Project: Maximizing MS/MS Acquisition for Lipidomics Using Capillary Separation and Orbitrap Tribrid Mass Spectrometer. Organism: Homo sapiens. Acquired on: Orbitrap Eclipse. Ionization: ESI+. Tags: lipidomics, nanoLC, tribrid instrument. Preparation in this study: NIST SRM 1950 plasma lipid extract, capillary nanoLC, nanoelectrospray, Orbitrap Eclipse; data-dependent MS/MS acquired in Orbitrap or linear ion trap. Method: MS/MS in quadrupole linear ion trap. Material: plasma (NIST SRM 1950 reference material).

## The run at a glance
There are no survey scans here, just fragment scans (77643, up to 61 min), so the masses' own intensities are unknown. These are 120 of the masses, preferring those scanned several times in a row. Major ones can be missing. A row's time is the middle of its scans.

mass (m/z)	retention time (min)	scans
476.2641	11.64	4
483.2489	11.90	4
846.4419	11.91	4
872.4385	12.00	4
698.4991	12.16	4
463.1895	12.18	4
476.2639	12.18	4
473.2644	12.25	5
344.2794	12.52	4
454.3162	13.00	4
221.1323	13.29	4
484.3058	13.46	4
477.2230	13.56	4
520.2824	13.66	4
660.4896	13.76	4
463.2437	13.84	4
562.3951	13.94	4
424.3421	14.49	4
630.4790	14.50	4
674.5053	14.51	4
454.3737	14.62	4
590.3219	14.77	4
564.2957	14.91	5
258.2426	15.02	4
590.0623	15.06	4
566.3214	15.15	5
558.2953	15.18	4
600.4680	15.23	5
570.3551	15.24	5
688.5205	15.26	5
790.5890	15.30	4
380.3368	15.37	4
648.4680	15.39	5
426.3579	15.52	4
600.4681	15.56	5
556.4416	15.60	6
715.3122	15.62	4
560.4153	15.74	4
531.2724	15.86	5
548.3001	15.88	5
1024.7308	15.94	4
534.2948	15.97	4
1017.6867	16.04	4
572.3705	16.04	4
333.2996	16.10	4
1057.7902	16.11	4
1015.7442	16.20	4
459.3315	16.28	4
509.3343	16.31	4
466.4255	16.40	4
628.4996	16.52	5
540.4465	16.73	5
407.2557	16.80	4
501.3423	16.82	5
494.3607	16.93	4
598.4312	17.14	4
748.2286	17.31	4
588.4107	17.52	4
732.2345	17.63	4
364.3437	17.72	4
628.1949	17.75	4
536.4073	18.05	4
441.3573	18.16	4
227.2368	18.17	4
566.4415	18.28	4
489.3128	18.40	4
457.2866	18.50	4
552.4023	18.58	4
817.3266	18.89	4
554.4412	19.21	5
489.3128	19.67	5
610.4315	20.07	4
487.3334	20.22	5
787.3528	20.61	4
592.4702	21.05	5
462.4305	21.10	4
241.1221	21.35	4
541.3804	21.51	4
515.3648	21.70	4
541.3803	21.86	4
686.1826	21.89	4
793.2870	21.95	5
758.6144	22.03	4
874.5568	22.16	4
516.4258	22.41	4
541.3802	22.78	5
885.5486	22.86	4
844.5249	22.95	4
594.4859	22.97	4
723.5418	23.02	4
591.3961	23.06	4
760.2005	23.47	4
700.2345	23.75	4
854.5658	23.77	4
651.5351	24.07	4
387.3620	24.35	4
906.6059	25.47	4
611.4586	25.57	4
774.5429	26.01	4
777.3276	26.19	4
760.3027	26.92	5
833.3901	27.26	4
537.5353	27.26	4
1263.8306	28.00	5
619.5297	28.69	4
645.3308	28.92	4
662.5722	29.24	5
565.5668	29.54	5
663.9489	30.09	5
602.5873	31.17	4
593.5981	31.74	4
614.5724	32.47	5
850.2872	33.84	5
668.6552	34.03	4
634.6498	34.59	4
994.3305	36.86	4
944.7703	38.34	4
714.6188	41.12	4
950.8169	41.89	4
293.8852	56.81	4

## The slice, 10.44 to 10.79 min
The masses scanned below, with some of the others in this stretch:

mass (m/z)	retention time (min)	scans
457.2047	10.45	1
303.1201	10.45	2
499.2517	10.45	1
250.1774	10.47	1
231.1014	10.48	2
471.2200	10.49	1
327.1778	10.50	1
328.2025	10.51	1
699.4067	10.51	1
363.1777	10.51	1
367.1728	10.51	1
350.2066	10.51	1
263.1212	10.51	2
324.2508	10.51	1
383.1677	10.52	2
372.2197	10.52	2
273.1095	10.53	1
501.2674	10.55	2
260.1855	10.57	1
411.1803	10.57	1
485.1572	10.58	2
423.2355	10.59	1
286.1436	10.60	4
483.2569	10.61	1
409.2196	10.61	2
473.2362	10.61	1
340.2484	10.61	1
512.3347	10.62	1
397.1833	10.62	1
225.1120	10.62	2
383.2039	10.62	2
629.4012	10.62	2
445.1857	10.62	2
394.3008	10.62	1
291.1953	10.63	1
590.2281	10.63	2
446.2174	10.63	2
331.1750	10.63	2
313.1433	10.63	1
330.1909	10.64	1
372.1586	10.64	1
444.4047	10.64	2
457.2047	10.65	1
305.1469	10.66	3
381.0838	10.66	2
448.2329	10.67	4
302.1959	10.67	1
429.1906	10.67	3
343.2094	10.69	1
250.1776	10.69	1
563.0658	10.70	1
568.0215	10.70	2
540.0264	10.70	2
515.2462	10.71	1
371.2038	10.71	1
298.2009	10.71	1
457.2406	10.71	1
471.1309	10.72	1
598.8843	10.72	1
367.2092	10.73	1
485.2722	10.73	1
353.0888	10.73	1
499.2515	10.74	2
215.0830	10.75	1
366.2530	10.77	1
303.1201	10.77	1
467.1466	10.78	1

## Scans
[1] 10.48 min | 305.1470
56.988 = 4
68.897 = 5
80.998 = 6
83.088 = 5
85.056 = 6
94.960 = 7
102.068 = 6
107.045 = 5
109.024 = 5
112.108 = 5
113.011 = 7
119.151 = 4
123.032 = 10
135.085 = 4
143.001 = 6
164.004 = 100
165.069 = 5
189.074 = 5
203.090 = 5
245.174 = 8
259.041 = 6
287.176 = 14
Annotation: Ion formula probably C14H22N2NaO4+. This scan alone may not settle the call. Much of the strong signal is not assigned to this ion.

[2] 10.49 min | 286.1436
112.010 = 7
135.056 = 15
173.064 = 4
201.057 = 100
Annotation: Ion formula C17H20NO3+; adduct and structure open.

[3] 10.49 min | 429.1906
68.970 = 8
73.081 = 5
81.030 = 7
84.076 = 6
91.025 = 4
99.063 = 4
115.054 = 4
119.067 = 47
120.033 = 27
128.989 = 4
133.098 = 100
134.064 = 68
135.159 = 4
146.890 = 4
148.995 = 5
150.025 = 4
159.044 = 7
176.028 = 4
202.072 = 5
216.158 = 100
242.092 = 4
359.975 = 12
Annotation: Ion formula probably C24H29O7+. Another ion of the same compound would help confirm this. Much of the strong signal is not assigned to this ion.

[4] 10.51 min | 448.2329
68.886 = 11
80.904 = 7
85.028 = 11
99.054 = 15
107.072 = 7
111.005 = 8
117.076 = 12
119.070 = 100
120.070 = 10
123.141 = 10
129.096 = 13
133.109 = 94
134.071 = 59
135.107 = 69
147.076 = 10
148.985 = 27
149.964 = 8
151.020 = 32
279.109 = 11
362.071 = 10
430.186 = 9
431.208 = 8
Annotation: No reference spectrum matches. Formula: undetermined.

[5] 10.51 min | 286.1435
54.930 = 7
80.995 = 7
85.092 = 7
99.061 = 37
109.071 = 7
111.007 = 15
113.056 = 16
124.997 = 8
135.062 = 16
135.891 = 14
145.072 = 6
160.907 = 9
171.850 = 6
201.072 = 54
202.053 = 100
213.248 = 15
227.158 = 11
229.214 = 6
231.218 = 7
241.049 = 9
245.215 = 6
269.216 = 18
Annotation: Ion formula probably C17H20NO3+. Much of the strong signal is not assigned to this ion.

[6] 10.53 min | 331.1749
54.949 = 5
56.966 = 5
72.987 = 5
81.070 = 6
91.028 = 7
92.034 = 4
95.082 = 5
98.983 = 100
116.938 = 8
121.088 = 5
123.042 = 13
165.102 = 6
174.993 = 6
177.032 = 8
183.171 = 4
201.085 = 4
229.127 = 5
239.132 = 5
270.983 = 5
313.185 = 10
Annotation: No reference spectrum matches. Formula: undetermined.

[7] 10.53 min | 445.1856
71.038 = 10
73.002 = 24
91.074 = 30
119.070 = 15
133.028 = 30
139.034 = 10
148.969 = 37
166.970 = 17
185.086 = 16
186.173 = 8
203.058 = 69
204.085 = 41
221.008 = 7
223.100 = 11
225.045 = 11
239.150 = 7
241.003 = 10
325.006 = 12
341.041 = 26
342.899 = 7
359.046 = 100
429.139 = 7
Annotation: Reads as siloxane background ion. This scan alone may not settle the call. (p = 0.93)

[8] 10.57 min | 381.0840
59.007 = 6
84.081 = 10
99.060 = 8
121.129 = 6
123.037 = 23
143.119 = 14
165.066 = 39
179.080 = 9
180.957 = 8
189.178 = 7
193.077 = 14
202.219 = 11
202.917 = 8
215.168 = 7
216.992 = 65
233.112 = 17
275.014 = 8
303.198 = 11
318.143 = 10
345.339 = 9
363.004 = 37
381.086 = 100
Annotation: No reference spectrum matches. Formula: undetermined.

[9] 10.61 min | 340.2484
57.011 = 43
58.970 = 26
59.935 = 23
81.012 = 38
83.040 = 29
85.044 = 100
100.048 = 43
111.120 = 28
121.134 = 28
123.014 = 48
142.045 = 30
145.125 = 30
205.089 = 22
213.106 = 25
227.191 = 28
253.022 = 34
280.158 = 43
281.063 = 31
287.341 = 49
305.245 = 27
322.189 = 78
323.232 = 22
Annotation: Ion formula probably C19H34NO4+. Much of the strong signal is not assigned to this ion.

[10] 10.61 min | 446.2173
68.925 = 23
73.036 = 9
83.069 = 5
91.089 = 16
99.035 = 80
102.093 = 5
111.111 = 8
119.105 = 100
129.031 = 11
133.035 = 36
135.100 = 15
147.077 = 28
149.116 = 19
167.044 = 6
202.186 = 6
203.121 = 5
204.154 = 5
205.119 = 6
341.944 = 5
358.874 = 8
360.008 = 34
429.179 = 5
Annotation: Ion formula probably C24H32NO7+. This scan alone may not settle the call. Much of the strong signal is not assigned to this ion.

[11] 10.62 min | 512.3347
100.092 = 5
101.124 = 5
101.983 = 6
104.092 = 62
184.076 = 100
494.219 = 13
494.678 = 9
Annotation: Likely formula C24H50NO8P ([M+H]+, ion C24H51NO8P+). (p = 0.73)

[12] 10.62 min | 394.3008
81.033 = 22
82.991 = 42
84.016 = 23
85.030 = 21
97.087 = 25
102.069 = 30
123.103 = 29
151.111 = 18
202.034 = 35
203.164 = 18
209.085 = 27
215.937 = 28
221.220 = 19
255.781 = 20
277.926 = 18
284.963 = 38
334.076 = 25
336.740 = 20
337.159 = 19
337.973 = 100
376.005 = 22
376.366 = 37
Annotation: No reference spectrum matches. Formula: undetermined.

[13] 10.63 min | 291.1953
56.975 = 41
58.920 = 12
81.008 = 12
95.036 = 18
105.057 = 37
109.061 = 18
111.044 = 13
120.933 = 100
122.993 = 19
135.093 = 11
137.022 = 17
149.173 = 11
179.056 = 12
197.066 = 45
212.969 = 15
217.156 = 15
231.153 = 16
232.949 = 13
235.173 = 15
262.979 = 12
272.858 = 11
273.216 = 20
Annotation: Ion formula probably C18H27O3+. This scan alone may not settle the call.

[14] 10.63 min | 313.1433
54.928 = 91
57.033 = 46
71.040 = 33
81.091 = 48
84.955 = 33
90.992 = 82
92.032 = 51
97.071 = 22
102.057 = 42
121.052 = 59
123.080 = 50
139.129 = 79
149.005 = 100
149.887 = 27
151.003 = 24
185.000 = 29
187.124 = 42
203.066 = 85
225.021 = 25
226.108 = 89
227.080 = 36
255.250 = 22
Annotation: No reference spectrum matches. Formula: undetermined.

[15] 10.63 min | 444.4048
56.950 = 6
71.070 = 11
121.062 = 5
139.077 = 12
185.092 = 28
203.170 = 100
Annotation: Ion formula probably C26H54NO4+. Much of the strong signal is not assigned to this ion.

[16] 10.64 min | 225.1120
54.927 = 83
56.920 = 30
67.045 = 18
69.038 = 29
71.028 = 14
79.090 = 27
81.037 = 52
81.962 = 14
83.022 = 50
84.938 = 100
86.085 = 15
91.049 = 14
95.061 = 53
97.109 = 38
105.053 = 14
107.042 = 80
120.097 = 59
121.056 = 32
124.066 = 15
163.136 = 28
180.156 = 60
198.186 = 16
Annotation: Ion formula C12H17O4+; adduct and structure open. This scan alone may not settle the call. Much of the strong signal is not assigned to this ion.

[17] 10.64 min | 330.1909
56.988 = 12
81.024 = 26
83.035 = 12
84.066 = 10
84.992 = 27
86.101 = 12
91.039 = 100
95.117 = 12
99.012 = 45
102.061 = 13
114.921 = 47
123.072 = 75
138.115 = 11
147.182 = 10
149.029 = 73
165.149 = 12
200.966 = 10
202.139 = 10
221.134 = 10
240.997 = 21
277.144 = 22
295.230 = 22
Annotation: Fragments: 91.039 C3H7O3+, 84.992 C3HO3+. Ion formula probably C16H28NO6+. Much of the strong signal is not assigned to this ion.

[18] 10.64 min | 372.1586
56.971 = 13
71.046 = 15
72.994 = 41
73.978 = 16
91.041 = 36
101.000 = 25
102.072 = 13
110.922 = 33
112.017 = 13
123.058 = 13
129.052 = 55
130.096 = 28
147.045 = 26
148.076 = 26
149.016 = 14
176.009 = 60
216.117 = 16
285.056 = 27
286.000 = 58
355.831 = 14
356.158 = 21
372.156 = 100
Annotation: Ion formula probably C19H23ClN5O+. This scan alone may not settle the call. Much of the strong signal is not assigned to this ion.

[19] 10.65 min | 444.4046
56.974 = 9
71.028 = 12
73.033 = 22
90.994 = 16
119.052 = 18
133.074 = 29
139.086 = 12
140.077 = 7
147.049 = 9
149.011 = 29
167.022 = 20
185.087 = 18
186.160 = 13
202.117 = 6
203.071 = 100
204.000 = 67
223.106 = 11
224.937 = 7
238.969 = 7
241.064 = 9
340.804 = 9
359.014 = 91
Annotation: Ion formula probably C26H54NO4+. Much of the strong signal is not assigned to this ion.

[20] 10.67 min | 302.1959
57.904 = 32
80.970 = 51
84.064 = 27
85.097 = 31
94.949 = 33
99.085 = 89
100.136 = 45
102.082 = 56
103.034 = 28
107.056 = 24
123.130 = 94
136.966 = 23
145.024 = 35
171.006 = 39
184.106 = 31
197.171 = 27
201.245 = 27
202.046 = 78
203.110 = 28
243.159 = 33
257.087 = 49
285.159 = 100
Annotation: Ion formula probably C15H28NO5+. Much of the strong signal is not assigned to this ion.

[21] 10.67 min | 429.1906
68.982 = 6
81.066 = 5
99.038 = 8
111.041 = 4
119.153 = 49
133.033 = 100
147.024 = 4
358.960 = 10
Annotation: Ion formula probably C24H29O7+. Another ion of the same compound would help confirm this.

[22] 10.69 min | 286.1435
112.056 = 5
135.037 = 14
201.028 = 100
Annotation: Ion formula probably C17H20NO3+. This scan alone may not settle the call. Much of the strong signal is not assigned to this ion.

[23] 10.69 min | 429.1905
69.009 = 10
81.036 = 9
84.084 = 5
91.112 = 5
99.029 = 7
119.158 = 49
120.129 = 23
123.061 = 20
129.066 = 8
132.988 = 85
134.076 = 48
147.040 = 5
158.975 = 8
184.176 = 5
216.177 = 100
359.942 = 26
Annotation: Ion formula probably C24H29O7+. Another ion of the same compound would help confirm this. Much of the strong signal is not assigned to this ion.

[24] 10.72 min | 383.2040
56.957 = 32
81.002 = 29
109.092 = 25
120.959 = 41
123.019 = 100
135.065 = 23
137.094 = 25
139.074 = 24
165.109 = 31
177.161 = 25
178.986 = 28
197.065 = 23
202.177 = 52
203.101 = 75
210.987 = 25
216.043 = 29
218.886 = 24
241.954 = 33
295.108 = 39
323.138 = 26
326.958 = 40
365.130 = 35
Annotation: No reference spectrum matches. Formula: undetermined.

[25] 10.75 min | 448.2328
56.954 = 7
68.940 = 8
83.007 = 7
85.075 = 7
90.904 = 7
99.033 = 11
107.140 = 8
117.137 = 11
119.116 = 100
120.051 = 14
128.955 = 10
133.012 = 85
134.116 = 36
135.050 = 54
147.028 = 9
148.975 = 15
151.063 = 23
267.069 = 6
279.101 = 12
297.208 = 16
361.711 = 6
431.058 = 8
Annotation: Ion formula probably C24H34NO7+. This scan alone may not settle the call. Much of the strong signal is not assigned to this ion.

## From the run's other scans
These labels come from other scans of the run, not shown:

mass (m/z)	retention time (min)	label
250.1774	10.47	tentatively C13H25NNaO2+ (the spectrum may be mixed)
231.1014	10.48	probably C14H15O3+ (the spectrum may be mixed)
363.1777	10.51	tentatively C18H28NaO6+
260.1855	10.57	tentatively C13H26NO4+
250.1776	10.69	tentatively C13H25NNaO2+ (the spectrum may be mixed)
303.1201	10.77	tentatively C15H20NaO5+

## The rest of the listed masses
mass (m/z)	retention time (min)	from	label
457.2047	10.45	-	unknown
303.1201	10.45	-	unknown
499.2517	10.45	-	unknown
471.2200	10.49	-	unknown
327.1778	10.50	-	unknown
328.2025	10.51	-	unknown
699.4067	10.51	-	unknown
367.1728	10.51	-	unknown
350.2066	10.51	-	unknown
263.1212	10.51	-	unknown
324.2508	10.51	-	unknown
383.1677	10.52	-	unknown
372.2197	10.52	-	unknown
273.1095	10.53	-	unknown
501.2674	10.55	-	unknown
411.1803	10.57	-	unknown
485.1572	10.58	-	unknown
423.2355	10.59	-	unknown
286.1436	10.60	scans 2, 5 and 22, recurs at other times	probably C17H20NO3+ (perhaps background, or a peak's tail)
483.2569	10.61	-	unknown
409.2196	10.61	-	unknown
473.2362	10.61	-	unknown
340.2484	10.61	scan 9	tentatively C19H34NO4+ (the spectrum may be mixed)
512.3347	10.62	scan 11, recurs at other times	probably C24H50NO8P [M+H]+ (perhaps background, or a peak's tail)
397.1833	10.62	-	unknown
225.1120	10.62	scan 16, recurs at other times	probably C12H17O4+ (the spectrum may be mixed) (perhaps background, or a peak's tail)
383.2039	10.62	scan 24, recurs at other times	unknown (perhaps background, or a peak's tail)
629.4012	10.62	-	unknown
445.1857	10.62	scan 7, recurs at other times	probably a siloxane background ion (perhaps background, or a peak's tail)
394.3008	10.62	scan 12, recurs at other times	unknown (perhaps background, or a peak's tail)
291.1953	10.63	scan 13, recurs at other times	tentatively C18H27O3+ (perhaps background, or a peak's tail)
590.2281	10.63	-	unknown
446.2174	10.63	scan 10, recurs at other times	tentatively C24H32NO7+ (the spectrum may be mixed) (perhaps background, or a peak's tail)
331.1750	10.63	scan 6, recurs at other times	unknown (perhaps background, or a peak's tail)
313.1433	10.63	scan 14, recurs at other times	unknown (perhaps background, or a peak's tail)
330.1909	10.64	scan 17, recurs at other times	tentatively C16H28NO6+ (the spectrum may be mixed) (perhaps background, or a peak's tail)
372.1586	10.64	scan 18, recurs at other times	tentatively C19H23ClN5O+ (the spectrum may be mixed) (perhaps background, or a peak's tail)
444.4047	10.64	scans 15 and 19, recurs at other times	tentatively C26H54NO4+ (the spectrum may be mixed) (perhaps background, or a peak's tail)
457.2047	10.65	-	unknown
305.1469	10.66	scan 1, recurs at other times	tentatively C14H22N2NaO4+ (the spectrum may be mixed) (perhaps background, or a peak's tail)
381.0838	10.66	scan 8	unknown
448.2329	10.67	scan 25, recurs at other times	tentatively C24H34NO7+ (the spectrum may be mixed) (perhaps background, or a peak's tail)
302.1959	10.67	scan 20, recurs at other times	tentatively C15H28NO5+ (the spectrum may be mixed) (perhaps background, or a peak's tail)
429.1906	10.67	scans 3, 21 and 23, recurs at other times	tentatively C24H29O7+ (the spectrum may be mixed) (perhaps background, or a peak's tail)
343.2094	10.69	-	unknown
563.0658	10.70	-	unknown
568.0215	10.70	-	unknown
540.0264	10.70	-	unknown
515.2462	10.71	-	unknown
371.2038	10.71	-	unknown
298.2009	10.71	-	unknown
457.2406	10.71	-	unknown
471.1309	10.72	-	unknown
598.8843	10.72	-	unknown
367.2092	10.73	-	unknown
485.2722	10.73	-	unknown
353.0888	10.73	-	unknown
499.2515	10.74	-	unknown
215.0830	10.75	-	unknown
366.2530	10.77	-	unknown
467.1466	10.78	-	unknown